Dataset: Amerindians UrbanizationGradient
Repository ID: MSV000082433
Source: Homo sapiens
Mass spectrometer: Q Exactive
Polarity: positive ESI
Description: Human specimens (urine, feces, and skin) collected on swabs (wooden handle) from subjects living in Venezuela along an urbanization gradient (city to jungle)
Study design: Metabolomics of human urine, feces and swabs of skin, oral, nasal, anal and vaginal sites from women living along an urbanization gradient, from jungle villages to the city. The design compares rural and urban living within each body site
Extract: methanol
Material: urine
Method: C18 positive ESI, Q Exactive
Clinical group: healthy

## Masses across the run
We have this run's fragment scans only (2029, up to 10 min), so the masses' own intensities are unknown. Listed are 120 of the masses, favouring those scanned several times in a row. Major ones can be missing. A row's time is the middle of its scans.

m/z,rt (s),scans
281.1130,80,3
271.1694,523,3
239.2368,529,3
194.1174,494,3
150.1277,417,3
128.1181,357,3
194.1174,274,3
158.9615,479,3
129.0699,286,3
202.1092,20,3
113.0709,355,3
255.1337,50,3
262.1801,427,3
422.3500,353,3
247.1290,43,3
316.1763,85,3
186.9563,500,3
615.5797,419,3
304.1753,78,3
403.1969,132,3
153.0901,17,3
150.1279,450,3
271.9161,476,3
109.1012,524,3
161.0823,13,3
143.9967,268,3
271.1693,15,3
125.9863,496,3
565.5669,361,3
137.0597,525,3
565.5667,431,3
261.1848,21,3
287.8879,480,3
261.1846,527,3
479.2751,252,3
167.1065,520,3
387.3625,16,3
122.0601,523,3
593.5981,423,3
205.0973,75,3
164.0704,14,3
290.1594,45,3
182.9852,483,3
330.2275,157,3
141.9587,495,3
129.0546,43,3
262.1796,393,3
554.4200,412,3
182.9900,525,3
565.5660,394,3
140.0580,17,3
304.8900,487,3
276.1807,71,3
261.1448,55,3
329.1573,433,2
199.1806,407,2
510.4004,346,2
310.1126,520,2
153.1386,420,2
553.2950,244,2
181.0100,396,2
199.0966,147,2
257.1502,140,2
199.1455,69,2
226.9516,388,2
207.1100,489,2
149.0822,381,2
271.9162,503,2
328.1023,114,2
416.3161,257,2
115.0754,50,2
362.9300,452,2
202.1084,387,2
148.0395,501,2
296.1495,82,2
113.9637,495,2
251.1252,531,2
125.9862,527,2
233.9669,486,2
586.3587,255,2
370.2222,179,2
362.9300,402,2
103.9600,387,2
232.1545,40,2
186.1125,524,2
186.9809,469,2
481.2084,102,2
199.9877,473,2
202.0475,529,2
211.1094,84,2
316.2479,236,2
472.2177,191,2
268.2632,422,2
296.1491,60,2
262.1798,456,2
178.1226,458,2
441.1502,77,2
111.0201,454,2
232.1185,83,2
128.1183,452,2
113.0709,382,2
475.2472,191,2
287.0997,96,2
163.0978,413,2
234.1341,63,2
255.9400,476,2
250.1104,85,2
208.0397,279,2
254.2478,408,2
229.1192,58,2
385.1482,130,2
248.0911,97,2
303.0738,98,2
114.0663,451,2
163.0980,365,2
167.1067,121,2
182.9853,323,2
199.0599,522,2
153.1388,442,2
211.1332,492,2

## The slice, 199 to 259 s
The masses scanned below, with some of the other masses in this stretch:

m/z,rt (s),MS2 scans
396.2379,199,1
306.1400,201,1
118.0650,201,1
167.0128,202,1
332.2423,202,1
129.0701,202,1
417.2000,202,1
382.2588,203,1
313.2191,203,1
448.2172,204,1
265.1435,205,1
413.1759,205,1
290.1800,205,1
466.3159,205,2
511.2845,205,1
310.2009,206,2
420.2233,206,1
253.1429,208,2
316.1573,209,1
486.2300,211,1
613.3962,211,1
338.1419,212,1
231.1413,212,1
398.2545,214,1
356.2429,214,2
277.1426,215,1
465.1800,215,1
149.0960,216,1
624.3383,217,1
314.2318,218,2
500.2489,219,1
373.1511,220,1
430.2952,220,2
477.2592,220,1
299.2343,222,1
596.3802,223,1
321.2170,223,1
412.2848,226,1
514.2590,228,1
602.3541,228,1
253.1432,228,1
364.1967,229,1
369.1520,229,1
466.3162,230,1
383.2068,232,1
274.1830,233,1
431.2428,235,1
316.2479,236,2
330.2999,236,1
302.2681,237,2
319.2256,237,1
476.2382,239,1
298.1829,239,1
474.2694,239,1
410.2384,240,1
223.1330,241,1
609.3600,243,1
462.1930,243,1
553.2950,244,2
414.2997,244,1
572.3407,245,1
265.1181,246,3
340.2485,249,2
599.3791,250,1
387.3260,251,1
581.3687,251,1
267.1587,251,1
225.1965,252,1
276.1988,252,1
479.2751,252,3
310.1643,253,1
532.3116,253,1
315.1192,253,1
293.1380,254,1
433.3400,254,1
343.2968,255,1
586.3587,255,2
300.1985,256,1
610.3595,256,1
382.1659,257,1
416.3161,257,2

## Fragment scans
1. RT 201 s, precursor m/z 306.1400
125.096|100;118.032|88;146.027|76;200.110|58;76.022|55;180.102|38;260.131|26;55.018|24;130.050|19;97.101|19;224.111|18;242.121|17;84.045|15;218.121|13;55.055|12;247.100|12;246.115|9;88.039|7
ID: Low-mass fragments fit 97.101 C7H13+, 88.039 C3H6NO2+, 84.045 C4H6NO+, 55.055 C4H7+, 55.018 C3H3O+. Possible markers: 84.045 (glutamate or glutamine fragment).

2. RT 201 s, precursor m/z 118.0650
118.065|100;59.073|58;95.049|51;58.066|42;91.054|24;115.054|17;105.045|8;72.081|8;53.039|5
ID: Ion formula C8H8N+; adduct and structure open.

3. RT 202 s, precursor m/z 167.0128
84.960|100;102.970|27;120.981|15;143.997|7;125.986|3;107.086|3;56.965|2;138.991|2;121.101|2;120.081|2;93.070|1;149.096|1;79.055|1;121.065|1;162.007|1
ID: Likely inorganic or metal-containing ion.

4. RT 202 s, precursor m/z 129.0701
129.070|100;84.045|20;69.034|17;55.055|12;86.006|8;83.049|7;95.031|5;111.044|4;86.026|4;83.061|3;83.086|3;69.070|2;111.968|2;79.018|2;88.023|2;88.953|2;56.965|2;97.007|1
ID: Ion formula probably C10H9+.

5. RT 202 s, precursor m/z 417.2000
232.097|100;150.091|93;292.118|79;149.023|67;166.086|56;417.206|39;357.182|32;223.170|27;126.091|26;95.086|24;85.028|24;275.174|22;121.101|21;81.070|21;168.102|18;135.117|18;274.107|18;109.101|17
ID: Ion formula probably C22H29N2O6+. A better scan would help confirm this.
Assigned peaks: 417.206: C22H29N2O6+ (precursor) | 357.182: C20H25N2O4+ loss of C2H4O2 | 292.118: C15H18NO5+ loss of C7H11NO | 274.107: C15H16NO4+ loss of C7H13NO2 | 232.097: C13H14NO3+ loss of C9H15NO3 | 223.170: C14H23O2+ loss of C8H6N2O4 | 168.102: C9H14NO2+ | 166.086: C9H12NO2+ | 150.091: C9H12NO+ | 149.023: C8H5O3+ | 135.117: C10H15+ | 126.091: C7H12NO+ | 121.101: C9H13+ | 109.101: C8H13+ | 95.086: C7H11+ | 85.028: C4H5O2+ | 81.070: C6H9+

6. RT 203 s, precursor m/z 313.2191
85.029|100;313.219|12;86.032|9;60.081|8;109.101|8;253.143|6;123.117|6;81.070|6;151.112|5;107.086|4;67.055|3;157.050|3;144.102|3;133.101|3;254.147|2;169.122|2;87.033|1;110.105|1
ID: Low-mass fragments fit 151.112 C10H15O+, 123.117 C9H15+, 109.101 C8H13+, 85.029 C4H5O2+, 81.070 C6H9+, 60.081 C3H10N+. Possible markers: 85.029 (the acylcarnitine marker).

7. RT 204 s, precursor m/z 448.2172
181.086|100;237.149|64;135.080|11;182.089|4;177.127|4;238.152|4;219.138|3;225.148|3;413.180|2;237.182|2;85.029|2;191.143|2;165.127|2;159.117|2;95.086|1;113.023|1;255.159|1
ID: Ion formula probably C20H34NO10+.
Assigned peaks: 237.149: C14H21O3+ | 181.086: C10H13O3+ | 135.080: C9H11O+

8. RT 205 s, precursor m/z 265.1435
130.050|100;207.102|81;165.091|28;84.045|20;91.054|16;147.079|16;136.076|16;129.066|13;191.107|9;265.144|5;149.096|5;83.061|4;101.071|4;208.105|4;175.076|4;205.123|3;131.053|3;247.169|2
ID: Ion formula C15H21O4+; adduct and structure open. Much of the strong signal is not assigned to this ion.

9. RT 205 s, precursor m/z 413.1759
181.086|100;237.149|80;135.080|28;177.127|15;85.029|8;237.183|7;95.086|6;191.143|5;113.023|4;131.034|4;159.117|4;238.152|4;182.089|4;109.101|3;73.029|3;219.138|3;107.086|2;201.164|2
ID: Low-mass fragments fit 135.080 C9H11O+, 95.086 C7H11+, 85.029 C4H5O2+. Formula candidates: C27H25O4+, score 0.16.

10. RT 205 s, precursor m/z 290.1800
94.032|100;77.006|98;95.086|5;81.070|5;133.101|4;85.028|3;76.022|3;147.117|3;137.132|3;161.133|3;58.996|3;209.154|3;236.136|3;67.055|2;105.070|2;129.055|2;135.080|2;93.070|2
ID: Ion formula probably C14H28NO3S+. A better scan would help confirm this.
Assigned peaks: 95.086: C7H11+ loss of C7H17NO3S | 94.032: C2H8NOS+ loss of C12H20O2 | 81.070: C6H9+ | 77.006: C2H5OS+

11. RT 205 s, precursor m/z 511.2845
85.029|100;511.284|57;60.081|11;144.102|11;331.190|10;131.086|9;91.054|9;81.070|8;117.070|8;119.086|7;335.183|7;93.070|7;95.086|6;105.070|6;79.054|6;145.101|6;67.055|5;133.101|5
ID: Low-mass fragments fit 145.101 C11H13+, 144.102 C7H14NO2+, 133.101 C10H13+, 131.086 C10H11+, 119.086 C9H11+, 117.070 C9H9+, 105.070 C8H9+, 95.086 C7H11+, 93.070 C7H9+, 91.054 C7H7+, 85.029 C4H5O2+, 81.070 C6H9+, 79.054 C6H7+, 67.055 C5H7+, 60.081 C3H10N+. Possible markers: 85.029 (the acylcarnitine marker). Formula candidates: C26H43N2O6S+, score 0.14.

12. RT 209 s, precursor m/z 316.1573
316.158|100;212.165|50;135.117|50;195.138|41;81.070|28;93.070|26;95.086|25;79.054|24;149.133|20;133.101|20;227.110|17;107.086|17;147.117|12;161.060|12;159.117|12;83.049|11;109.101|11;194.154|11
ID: Ion formula probably C15H26NO4S+.
Assigned peaks: 316.158: C15H26NO4S+ (precursor) | 227.110: C12H19O2S+ loss of C3H7NO2 | 212.165: C12H22NO2+ loss of C3H4O2S | 195.138: C12H19O2+ loss of C3H7NO2S | 194.154: C12H20NO+ loss of C3H6O3S | 161.060: C10H9O2+ | 159.117: C12H15+ | 149.133: C11H17+ loss of C4H9NO4S | 147.117: C11H15+ loss of C4H11NO4S | 135.117: C10H15+ loss of C5H11NO4S | 133.101: C10H13+ loss of C5H13NO4S | 109.101: C8H13+ | 107.086: C8H11+ | 95.086: C7H11+ | 93.070: C7H9+ | 83.049: C5H7O+ | 81.070: C6H9+ | 79.054: C6H7+

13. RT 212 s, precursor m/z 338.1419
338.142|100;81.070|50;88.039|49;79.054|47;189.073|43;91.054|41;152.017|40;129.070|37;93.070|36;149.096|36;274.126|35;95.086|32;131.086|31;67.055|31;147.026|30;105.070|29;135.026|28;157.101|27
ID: Ion formula C17H24NO4S+; adduct and structure open.
Assigned peaks: 338.142: C17H24NO4S+ (precursor) | 274.126: C16H20NOS+ loss of CH2O2 + H2O | 189.073: C12H13S+ loss of C5H11NO4 | 157.101: C12H13+ loss of C5H11NO4S | 152.017: C7H6NOS+ loss of C10H18O3 | 149.096: C10H13O+ loss of C7H11NO3S | 147.026: C9H7S+ loss of C8H17NO4 | 135.026: C8H7S+ | 131.086: C10H11+ | 129.070: C10H9+ | 105.070: C8H9+ | 95.086: C7H11+ | 93.070: C7H9+ | 91.054: C7H7+ | 88.039: C3H6NO2+ | 81.070: C6H9+ | 79.054: C6H7+ | 67.055: C5H7+

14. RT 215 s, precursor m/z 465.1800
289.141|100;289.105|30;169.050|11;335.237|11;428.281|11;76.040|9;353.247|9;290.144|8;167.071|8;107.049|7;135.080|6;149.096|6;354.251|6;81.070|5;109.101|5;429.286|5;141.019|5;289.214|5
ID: Low-mass fragments fit 149.096 C10H13O+, 141.019 C6H5O4+, 135.080 C9H11O+, 109.101 C8H13+, 81.070 C6H9+, 76.040 C2H6NO2+.

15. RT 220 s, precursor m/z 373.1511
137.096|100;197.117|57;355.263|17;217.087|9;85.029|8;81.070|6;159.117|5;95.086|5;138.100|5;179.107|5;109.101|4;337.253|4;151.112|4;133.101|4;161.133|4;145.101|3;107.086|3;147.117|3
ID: Low-mass fragments fit 159.117 C12H15+, 137.096 C9H13O+, 95.086 C7H11+, 85.029 C4H5O2+, 81.070 C6H9+. Formula candidates: C18H21N4O5+, score 0.18.

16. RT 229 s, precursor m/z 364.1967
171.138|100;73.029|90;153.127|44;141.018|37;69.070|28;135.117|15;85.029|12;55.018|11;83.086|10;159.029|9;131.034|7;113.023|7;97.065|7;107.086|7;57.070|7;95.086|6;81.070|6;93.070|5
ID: C16H30NO8+; most likely C16H26O8 as [M+NH4]+. No structure assigned.
Assigned peaks: 171.138: C10H19O2+ loss of C6H11NO6 | 159.029: C6H7O5+ | 153.127: C10H17O+ | 141.018: C6H5O4+ | 135.117: C10H15+ | 131.034: C5H7O4+ | 113.023: C5H5O3+ | 107.086: C8H11+ | 97.065: C6H9O+ | 95.086: C7H11+ | 93.070: C7H9+ | 85.029: C4H5O2+ | 83.086: C6H11+ | 81.070: C6H9+ | 73.029: C3H5O2+ | 69.070: C5H9+ | 57.070: C4H9+ | 55.018: C3H3O+

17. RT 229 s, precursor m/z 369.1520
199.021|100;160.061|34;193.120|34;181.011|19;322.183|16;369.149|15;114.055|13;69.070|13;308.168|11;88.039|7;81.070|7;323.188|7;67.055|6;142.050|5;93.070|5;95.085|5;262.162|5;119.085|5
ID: Appears at about the same time as scan 16, and together they fit one molecule, C16H26O8, as [M+NH4]+ there and [M+Na]+ here. That would make the ion C16H26NaO8+.
Assigned peaks: 369.149: C16H26NaO8+ (precursor) | 199.021: C6H8NaO6+ loss of C10H18O2 | 193.120: C10H18NaO2+ loss of C6H8O6 | 181.011: C6H6NaO5+ loss of C10H20O3 | 119.085: C9H11+ | 95.085: C7H11+ | 93.070: C7H9+ | 81.070: C6H9+ | 69.070: C5H9+ | 67.055: C5H7+

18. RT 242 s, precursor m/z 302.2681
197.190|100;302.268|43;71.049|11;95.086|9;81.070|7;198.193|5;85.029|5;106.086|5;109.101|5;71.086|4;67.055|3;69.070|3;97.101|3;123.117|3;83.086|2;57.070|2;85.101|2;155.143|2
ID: Ion formula C17H36NO3+; adduct and structure open.
Assigned peaks: 302.268: C17H36NO3+ (precursor) | 197.190: C13H25O+ loss of C4H11NO2 | 109.101: C8H13+ | 106.086: C4H12NO2+ loss of C13H24O | 95.086: C7H11+ | 85.029: C4H5O2+ | 81.070: C6H9+ | 71.049: C4H7O+

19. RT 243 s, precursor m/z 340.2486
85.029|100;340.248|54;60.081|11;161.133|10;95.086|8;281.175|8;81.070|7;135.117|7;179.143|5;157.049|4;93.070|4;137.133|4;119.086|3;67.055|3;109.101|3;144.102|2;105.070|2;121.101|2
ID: Fragments are those of a acylcarnitine. Mass fits CAR 12:2, C19H33NO4, as [M+H]+.
Assigned peaks: 340.248: C19H34NO4+ (precursor) | 281.175: C16H25O4+ loss of C3H9N | 179.143: C12H19O+ loss of C7H15NO3 | 161.133: C12H17+ loss of C7H17NO4 | 157.049: C7H9O4+ loss of C12H25N | 135.117: C10H15+ | 95.086: C7H11+ | 93.070: C7H9+ | 85.029: C4H5O2+ | 81.070: C6H9+ | 60.081: C3H10N+

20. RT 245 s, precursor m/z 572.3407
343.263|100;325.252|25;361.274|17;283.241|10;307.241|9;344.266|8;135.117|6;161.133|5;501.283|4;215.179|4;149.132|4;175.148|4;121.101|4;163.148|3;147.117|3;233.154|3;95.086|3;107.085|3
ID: C29H50NO10+; most likely C29H46O10 as [M+NH4]+. No structure assigned. Likely class: Steroids and steroid derivatives.
Chance of each structure for C29H46O10 [M+NH4]+: CC(CC(=O)O)C1CCC2C3C(O)CC4CC(OC5OC(C(=O)O)C(O)C(O)C5O)CCC4(C)C3CCC12C (11%) | CC(CC(=O)OC1OC(C(=O)O)C(O)C(O)C1O)C1CCC2C3C(O)CC4CC(O)CCC4(C)C3CCC12C (4%) | none of these (85%)
Assigned peaks: 501.283: C29H41O7+ | 361.274: C23H37O3+ | 343.263: C23H35O2+ | 307.241: C23H31+ | 283.241: C21H31+ | 215.179: C16H23+ | 161.133: C12H17+ | 135.117: C10H15+

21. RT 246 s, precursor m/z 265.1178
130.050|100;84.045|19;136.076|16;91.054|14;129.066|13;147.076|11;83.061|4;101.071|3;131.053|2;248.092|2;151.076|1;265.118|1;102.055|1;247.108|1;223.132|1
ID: [M+H]+, C13H16N2O4, NC(=O)CCC(NC(=O)Cc1ccccc1)C(=O)O, Phenylacetylglutamine [level 2]. Class: Organic acids and derivatives / Carboxylic acids and derivatives.
Assigned peaks: 265.118: C13H17N2O4+ (precursor) | 248.092: C13H14NO4+ loss of NH3 | 247.108: C13H15N2O3+ loss of H2O | 147.076: C5H11N2O3+ loss of C8H6O | 136.076: C8H10NO+ loss of C5H7NO3 | 130.050: C5H8NO3+ loss of C8H9NO | 129.066: C5H9N2O2+ loss of C8H8O2 | 102.055: C4H8NO2+ loss of C9H9NO2 | 101.071: C4H9N2O+ loss of C9H8O3 | 91.054: C7H7+ benzyl/tropylium | 84.045: C4H6NO+ loss of C9H11NO3 | 83.061: C4H7N2+ loss of C9H10O4

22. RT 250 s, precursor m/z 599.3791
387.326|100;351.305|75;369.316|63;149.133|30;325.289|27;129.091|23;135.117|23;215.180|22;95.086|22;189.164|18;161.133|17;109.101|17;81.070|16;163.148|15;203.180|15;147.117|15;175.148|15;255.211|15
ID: C32H55O10+; most likely C32H54O10 as [M+H]+. No structure assigned. Likely class: Steroids and steroid derivatives.
Assigned peaks: 387.326: C26H43O2+ | 369.316: C26H41O+ | 325.289: C24H37+ | 255.211: C19H27+ | 215.180: C16H23+ | 203.180: C15H23+ | 189.164: C14H21+ | 175.148: C13H19+ | 163.148: C12H19+ | 161.133: C12H17+ | 149.133: C11H17+ | 147.117: C11H15+ | 135.117: C10H15+ | 129.091: C7H13O2+ | 109.101: C8H13+ | 95.086: C7H11+ | 81.070: C6H9+

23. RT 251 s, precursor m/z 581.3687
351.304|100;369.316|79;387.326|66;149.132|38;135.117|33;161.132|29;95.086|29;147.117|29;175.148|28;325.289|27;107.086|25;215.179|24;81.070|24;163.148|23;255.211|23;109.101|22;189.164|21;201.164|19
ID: Comes out with scan 22, and the two masses fit one molecule, C32H54O10, as [M+H]+ there and [M+H-H2O]+ here. The ion is then C32H53O9+.
Assigned peaks: 387.326: C26H43O2+ loss of C6H10O7 | 369.316: C26H41O+ | 351.304: C26H39+ | 325.289: C24H37+ | 255.211: C19H27+ | 215.179: C16H23+ | 201.164: C15H21+ | 189.164: C14H21+ | 175.148: C13H19+ | 163.148: C12H19+ | 161.132: C12H17+ | 149.132: C11H17+ | 147.117: C11H15+ | 135.117: C10H15+ | 109.101: C8H13+ | 107.086: C8H11+ | 95.086: C7H11+ | 81.070: C6H9+

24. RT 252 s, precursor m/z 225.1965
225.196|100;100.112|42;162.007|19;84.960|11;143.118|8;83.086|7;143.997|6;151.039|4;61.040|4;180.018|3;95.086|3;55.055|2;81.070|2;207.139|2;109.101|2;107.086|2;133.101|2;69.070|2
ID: Likely Dicyclohexylurea, O=C(NC1CCCCC1)NC1CCCCC1 (C13H24N2O, [M+H]+). Likely class: Organic carbonic acids and derivatives.
Chance of each structure for C13H24N2O [M+H]+: Dicyclohexylurea, O=C(NC1CCCCC1)NC1CCCCC1 (89%) | none of these (11%)
Assigned peaks: 225.196: C13H25N2O+ (precursor) | 143.118: C7H15N2O+ loss of C6H10 | 133.101: C10H13+ | 109.101: C8H13+ loss of C5H12N2O | 107.086: C8H11+ loss of C5H14N2O | 100.112: C6H14N+ loss of C7H11NO | 95.086: C7H11+ loss of C6H14N2O | 83.086: C6H11+ loss of C7H14N2O | 81.070: C6H9+ loss of C7H16N2O | 69.070: C5H9+ loss of C8H16N2O | 55.055: C4H7+ loss of C9H18N2O

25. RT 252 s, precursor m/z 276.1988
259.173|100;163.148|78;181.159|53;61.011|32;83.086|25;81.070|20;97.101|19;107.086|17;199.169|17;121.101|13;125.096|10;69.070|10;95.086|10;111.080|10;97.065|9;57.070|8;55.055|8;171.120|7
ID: Losses from the precursor: NH3 to 259.173. Formula candidates: C14H30NO2S+, score 0.81. If right, neutral C14H29NO2S, [M+H]+. Assuming C14H30NO2S+: fragments: 259.173 C14H27O2S+, 199.169 C12H23O2+, 181.159 C12H21O+, 171.120 C10H19S+, 163.148 C12H19+, 125.096 C8H13O+, 121.101 C9H13+, 111.080 C7H11O+, 107.086 C8H11+, 97.101 C7H13+, 97.065 C6H9O+, 95.086 C7H11+, 83.086 C6H11+, 81.070 C6H9+, 69.070 C5H9+, 61.011 C2H5S+, 57.070 C4H9+, 55.055 C4H7+.

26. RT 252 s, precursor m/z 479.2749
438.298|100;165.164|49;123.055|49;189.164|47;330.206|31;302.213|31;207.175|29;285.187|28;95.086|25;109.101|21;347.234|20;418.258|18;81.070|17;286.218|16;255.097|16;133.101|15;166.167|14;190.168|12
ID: Ion formula probably C25H39N2O7+.
Assigned peaks: 418.258: C24H36NO5+ loss of CH3NO2 | 347.234: C20H31N2O3+ loss of C5H8O4 | 330.206: C20H28NO3+ loss of C5H11NO4 | 302.213: C19H28NO2+ loss of C6H11NO5 | 255.097: C11H15N2O5+ | 207.175: C14H23O+ | 189.164: C14H21+ | 165.164: C12H21+ | 133.101: C10H13+ | 123.055: C6H7N2O+ | 109.101: C8H13+ | 95.086: C7H11+ | 81.070: C6H9+

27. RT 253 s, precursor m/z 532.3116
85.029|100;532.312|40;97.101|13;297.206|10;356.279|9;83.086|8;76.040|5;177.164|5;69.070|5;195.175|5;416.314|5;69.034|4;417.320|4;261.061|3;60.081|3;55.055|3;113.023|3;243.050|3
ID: Ion formula probably C26H46NO10+.
Assigned peaks: 532.312: C26H46NO10+ (precursor) | 356.279: C20H38NO4+ loss of C6H8O6 | 297.206: C17H29O4+ | 195.175: C13H23O+ | 177.164: C13H21+ | 97.101: C7H13+ | 85.029: C4H5O2+ | 83.086: C6H11+ | 76.040: C2H6NO2+ | 69.070: C5H9+ | 69.034: C4H5O+

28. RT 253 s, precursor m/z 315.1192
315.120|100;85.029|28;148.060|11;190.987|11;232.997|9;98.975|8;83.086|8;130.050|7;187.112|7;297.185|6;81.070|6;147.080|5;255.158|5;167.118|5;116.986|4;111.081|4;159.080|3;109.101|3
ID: Ion formula C16H20NaO5+; adduct and structure open. This ion alone may not settle the call.

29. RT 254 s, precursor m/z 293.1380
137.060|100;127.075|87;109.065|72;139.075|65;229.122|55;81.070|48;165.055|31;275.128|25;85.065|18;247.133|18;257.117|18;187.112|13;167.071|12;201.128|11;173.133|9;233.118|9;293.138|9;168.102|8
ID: Ion formula C16H21O5+; adduct and structure open.
Assigned peaks: 293.138: C16H21O5+ (precursor) | 275.128: C16H19O4+ loss of H2O | 257.117: C16H17O3+ loss of 2 H2O | 247.133: C15H19O3+ loss of CH2O2 | 233.118: C14H17O3+ loss of C2H4O2 | 229.122: C15H17O2+ loss of CH2O2 + H2O | 201.128: C14H17O+ loss of C2H4O4 | 187.112: C13H15O+ loss of C3H6O4 | 173.133: C13H17+ loss of C3H4O5 | 167.071: C9H11O3+ loss of C7H10O2 | 165.055: C9H9O3+ loss of C7H12O2 | 139.075: C8H11O2+ loss of C8H10O3 | 137.060: C8H9O2+ loss of C8H12O3 | 127.075: C7H11O2+ loss of C9H10O3 | 109.065: C7H9O+ loss of C9H12O4 | 85.065: C5H9O+ | 81.070: C6H9+

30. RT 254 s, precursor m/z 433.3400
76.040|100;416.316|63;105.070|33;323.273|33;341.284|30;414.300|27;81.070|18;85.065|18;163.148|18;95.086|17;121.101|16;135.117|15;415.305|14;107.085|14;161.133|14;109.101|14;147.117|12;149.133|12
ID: Low-mass fragments fit 163.148 C12H19+, 161.133 C12H17+, 149.133 C11H17+, 147.117 C11H15+, 135.117 C10H15+, 121.101 C9H13+, 109.101 C8H13+, 107.085 C8H11+, 105.070 C8H9+, 95.086 C7H11+, 85.065 C5H9O+, 81.070 C6H9+, 76.040 C2H6NO2+.

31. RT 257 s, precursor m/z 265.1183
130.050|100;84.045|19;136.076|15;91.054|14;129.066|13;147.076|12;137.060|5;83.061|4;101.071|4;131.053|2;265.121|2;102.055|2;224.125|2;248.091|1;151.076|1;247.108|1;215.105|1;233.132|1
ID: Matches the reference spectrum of Phenylacetylglutamine. Formula C13H16N2O4, ion [M+H]+, structure NC(=O)CCC(NC(=O)Cc1ccccc1)C(=O)O. Compound class: Organic acids and derivatives > Carboxylic acids and derivatives.
Assigned peaks: 265.121: C13H17N2O4+ (precursor) | 248.091: C13H14NO4+ loss of NH3 | 247.108: C13H15N2O3+ loss of H2O | 147.076: C5H11N2O3+ loss of C8H6O | 136.076: C8H10NO+ loss of C5H7NO3 | 130.050: C5H8NO3+ loss of C8H9NO | 129.066: C5H9N2O2+ loss of C8H8O2 | 102.055: C4H8NO2+ loss of C9H9NO2 | 101.071: C4H9N2O+ loss of C9H8O3 | 91.054: C7H7+ benzyl/tropylium | 84.045: C4H6NO+ loss of C9H11NO3 | 83.061: C4H7N2+ loss of C9H10O4

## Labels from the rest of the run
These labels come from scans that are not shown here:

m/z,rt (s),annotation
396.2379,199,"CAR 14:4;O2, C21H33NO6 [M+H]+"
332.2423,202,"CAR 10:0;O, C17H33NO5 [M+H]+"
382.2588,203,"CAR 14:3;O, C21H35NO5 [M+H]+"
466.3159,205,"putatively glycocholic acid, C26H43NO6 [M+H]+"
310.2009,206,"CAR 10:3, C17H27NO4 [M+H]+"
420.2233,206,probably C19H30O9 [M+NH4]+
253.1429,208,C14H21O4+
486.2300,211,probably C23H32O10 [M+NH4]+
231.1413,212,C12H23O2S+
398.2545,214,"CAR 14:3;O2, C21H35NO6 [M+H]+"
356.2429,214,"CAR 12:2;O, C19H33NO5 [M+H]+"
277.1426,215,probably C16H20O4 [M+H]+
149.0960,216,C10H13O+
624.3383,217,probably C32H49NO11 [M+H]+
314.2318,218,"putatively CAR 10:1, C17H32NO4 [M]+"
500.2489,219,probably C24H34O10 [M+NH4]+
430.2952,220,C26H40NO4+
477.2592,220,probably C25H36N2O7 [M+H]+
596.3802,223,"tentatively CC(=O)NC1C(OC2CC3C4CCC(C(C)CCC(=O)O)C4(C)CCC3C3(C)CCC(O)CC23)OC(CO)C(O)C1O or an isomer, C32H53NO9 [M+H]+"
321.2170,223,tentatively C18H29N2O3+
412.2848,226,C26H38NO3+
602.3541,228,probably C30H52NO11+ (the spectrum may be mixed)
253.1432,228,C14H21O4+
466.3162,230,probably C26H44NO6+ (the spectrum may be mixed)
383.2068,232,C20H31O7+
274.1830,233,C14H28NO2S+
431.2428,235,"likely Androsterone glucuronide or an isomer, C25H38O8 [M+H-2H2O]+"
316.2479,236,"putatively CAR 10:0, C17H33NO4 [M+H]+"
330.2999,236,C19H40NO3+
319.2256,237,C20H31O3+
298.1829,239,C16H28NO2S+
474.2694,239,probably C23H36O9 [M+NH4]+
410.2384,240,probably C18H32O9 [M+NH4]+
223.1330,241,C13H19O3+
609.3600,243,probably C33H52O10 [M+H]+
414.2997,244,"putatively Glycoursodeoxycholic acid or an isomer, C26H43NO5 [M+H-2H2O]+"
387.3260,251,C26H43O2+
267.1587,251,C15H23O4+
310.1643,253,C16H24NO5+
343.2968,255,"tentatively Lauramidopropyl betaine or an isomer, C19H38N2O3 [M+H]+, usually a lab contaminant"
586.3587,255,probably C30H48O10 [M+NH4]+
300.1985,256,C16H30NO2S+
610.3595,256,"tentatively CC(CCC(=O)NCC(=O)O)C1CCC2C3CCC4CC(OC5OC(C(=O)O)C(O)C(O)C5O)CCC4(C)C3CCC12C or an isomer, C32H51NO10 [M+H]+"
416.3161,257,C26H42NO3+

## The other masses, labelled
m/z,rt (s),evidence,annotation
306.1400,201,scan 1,no label
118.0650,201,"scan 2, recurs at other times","probably C8H8N+ (perhaps background, or a peak's tail)"
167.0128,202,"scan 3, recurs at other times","probably an inorganic or metal-containing ion (perhaps background, or a peak's tail)"
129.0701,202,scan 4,tentatively C10H9+
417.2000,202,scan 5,tentatively C22H29N2O6+
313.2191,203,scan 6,no label
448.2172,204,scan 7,tentatively C20H34NO10+
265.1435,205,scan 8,probably C15H21O4+ (the spectrum may be mixed)
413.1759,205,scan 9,no label
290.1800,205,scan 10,tentatively C14H28NO3S+
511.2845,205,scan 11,no label
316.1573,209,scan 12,tentatively C15H26NO4S+
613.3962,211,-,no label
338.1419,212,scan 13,C17H24NO4S+
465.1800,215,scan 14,no label
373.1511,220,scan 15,no label
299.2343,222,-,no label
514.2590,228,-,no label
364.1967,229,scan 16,probably C16H26O8 [M+NH4]+
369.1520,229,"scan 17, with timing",probably [M+Na]+ of the molecule that gives 364.1967 (C16H26O8)
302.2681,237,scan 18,C17H36NO3+
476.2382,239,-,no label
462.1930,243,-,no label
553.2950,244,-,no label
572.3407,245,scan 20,probably C29H46O10 [M+NH4]+
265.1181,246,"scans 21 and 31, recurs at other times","putatively Phenylacetylglutamine, C13H16N2O4 [M+H]+ (perhaps background, or a peak's tail)"
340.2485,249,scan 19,"CAR 12:2, C19H33NO4 [M+H]+"
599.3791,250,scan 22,probably C32H54O10 [M+H]+
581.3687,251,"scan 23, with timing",probably [M+H-H2O]+ of the molecule that gives 599.3791 (C32H54O10)
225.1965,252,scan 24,"likely Dicyclohexylurea, C13H24N2O [M+H]+, usually a lab contaminant"
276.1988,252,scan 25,no label
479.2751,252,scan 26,tentatively C25H39N2O7+
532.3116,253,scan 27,tentatively C26H46NO10+
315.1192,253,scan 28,probably C16H20NaO5+
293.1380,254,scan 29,C16H21O5+
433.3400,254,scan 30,no label
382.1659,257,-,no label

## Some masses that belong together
- At 229 s, 2 masses probably come from one molecule, C16H26O8: 364.1967 [M+NH4]+ and 369.1520 [M+Na]+.
- At 250 s, 2 masses probably come from one molecule, C32H54O10: 599.3791 [M+H]+ and 581.3687 [M+H-H2O]+.